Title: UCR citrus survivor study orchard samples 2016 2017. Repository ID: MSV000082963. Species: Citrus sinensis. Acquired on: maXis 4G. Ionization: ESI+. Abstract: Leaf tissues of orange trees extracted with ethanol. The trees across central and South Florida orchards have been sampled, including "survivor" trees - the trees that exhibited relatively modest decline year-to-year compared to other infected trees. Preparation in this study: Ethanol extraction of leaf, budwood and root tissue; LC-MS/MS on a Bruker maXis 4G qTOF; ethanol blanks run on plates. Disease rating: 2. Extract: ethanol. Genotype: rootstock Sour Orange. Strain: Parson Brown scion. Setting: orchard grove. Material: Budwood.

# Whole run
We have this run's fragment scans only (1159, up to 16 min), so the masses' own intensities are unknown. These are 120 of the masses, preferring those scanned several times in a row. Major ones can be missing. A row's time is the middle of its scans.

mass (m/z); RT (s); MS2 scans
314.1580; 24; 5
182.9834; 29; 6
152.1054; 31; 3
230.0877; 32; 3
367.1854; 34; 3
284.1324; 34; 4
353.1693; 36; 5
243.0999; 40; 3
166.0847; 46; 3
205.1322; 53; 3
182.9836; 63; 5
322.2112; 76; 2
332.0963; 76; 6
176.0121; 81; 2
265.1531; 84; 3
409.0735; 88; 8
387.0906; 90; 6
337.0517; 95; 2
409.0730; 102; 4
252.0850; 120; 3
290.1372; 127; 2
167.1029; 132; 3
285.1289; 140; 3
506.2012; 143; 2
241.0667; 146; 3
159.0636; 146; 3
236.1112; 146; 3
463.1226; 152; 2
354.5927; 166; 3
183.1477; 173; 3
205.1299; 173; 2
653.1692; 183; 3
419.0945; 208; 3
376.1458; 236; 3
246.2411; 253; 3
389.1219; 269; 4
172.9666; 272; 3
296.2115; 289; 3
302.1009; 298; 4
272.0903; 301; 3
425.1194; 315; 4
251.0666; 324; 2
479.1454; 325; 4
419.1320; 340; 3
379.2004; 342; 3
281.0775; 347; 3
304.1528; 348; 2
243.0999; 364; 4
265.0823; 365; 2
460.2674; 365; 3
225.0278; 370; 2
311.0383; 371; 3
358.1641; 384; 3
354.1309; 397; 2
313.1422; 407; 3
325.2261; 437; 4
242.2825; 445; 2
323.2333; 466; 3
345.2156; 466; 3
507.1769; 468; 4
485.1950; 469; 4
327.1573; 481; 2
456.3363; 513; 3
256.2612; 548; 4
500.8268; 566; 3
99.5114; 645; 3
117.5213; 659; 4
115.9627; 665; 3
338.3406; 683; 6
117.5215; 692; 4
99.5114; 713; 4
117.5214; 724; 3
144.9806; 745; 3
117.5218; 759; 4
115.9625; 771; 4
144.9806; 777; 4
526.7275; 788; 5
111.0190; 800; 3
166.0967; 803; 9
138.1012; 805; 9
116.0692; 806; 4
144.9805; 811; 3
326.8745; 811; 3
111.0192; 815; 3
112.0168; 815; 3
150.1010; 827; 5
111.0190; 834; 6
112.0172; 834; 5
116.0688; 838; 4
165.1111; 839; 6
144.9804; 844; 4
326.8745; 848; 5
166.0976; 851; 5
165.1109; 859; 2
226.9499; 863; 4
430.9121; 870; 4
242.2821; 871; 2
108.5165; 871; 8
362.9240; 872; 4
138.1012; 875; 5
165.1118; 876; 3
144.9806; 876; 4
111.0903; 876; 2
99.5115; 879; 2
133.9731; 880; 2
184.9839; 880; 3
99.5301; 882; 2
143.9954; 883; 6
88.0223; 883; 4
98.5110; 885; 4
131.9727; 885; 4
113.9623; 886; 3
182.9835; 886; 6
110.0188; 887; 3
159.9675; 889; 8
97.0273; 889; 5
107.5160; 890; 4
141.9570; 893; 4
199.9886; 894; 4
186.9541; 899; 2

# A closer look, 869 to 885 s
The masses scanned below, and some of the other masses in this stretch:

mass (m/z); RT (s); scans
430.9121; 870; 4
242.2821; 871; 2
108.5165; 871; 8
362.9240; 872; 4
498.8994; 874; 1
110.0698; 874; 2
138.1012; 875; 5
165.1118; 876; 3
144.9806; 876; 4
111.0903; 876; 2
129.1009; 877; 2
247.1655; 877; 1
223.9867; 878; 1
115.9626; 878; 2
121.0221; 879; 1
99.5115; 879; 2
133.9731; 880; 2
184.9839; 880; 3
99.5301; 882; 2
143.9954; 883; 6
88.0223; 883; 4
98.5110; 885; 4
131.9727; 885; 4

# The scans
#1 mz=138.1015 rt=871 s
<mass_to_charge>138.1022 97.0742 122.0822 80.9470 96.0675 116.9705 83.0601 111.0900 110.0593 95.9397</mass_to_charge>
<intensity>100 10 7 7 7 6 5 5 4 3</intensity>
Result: Ion formula C7H12N3+; adduct and structure open. This scan alone may not settle the call.

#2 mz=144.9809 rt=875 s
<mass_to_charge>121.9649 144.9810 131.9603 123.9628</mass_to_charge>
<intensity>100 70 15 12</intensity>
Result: Reads as inorganic or metal-containing ion. Estimated probability 0.80.

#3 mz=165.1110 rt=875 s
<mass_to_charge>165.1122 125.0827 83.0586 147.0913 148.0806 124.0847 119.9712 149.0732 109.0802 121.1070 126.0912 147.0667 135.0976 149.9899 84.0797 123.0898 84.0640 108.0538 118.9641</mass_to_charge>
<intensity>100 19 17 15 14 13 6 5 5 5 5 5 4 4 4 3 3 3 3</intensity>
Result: Tentative composition C6H14N4Na+. This spectrum alone may not be enough to confirm it.

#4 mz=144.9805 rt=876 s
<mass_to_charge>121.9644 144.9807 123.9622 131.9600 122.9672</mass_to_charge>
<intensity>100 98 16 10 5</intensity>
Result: Reads as inorganic or metal-containing ion. This scan alone may not settle the call. Estimated probability 0.75.

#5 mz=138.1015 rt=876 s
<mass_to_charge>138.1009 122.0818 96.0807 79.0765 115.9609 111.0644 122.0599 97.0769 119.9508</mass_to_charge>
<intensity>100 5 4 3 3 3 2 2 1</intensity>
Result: Ion formula C7H12N3+; adduct and structure open. This scan alone may not settle the call.

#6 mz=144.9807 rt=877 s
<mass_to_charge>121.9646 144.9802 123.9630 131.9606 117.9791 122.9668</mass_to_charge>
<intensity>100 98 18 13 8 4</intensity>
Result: Reads as inorganic or metal-containing ion. Estimated probability 0.80.

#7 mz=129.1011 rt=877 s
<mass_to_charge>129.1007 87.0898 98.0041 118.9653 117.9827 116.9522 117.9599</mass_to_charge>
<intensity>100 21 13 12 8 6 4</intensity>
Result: Tentative composition C6H13N2O+. This scan alone may not settle the call.

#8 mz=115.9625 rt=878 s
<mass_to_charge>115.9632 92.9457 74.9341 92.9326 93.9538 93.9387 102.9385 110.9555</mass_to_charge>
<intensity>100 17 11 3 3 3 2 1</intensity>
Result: Reads as inorganic or metal-containing ion. Estimated probability 0.80.

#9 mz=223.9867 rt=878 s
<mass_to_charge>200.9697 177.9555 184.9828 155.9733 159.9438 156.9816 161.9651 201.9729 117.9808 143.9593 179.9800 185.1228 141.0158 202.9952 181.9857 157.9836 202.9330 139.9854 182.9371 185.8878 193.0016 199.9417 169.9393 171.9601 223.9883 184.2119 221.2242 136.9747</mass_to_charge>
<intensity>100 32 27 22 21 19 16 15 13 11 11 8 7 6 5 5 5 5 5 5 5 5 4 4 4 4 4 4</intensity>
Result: Reads as inorganic or metal-containing ion. Estimated probability 0.80.

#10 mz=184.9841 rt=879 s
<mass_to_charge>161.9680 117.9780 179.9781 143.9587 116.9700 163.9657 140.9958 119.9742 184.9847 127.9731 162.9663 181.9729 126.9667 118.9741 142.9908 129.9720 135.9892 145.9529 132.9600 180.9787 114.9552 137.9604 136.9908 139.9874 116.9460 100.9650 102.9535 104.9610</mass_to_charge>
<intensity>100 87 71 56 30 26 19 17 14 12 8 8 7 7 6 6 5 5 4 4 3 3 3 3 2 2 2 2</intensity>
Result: Reads as inorganic or metal-containing ion. Estimated probability 0.80.

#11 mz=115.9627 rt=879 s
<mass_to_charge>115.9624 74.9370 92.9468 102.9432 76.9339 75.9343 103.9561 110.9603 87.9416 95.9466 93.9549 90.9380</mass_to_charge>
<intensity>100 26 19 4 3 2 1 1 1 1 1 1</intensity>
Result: Reads as inorganic or metal-containing ion. This scan alone may not settle the call. Estimated probability 0.74.

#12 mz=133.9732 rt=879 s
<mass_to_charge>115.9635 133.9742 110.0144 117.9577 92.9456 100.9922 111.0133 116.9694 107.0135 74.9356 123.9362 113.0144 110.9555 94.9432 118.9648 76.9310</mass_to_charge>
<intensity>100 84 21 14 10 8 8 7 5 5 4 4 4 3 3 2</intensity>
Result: Reads as inorganic or metal-containing ion. Estimated probability 0.80.

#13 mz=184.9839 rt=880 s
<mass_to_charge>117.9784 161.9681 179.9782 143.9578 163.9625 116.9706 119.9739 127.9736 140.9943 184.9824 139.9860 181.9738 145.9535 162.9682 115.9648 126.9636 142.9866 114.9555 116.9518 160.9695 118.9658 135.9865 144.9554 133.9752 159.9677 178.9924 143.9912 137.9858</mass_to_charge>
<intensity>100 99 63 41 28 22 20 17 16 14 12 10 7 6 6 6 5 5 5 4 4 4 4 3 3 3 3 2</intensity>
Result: Reads as inorganic or metal-containing ion. Estimated probability 0.80.

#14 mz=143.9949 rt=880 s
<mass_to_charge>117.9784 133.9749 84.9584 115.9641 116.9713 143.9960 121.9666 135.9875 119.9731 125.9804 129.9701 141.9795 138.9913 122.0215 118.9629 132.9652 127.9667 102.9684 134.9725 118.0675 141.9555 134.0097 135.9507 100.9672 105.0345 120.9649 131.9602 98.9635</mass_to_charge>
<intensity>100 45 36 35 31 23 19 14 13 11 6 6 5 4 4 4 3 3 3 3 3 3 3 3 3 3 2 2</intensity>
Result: Reads as inorganic or metal-containing ion. Estimated probability 0.80.

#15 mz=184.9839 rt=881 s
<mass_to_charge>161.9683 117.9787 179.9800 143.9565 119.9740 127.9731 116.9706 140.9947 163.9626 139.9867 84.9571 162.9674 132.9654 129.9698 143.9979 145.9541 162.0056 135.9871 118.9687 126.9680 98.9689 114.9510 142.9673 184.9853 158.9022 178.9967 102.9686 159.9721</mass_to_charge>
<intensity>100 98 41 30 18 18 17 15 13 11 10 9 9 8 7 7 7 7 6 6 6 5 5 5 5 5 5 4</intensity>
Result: Reads as inorganic or metal-containing ion. Estimated probability 0.80.

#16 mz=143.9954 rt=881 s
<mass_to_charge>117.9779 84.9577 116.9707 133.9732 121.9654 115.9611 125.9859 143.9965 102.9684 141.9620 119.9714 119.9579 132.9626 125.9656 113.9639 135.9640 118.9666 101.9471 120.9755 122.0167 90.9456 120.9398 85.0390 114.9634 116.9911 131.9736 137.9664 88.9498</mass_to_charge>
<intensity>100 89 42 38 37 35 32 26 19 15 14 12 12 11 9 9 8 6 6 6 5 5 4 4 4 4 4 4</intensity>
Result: Reads as inorganic or metal-containing ion. Estimated probability 0.80.

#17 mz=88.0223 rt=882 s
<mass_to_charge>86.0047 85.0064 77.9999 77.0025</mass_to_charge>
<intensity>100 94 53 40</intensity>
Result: Ion formula C3H6NS+; adduct and structure open. This scan alone may not settle the call.

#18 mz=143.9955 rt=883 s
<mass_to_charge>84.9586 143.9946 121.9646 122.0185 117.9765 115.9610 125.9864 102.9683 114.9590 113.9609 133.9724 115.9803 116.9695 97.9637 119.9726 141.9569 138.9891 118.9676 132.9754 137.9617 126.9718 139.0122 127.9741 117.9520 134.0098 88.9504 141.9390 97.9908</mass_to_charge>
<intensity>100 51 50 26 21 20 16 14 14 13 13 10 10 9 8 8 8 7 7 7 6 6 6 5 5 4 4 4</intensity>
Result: Reads as inorganic or metal-containing ion. Estimated probability 0.80.

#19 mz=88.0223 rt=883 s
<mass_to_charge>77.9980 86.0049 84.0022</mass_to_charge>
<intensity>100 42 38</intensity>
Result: Tentative composition C3H6NS+. This scan alone may not settle the call.

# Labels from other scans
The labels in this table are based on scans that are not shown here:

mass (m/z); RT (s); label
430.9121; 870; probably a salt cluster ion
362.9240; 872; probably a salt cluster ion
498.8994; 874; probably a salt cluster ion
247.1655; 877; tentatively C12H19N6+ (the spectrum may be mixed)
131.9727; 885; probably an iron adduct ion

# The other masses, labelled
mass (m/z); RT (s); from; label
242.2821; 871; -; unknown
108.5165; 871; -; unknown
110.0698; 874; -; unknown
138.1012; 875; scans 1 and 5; probably C7H12N3+
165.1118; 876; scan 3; tentatively C6H14N4Na+
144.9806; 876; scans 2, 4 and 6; probably an inorganic or metal-containing ion
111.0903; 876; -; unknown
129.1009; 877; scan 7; tentatively C6H13N2O+
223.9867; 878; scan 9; probably an inorganic or metal-containing ion
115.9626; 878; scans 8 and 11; probably an inorganic or metal-containing ion
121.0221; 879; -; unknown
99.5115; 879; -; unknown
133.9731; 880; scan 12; probably an inorganic or metal-containing ion
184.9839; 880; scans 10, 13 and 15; probably an inorganic or metal-containing ion
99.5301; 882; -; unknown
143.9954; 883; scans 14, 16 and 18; probably an inorganic or metal-containing ion
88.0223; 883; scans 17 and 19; probably C3H6NS+
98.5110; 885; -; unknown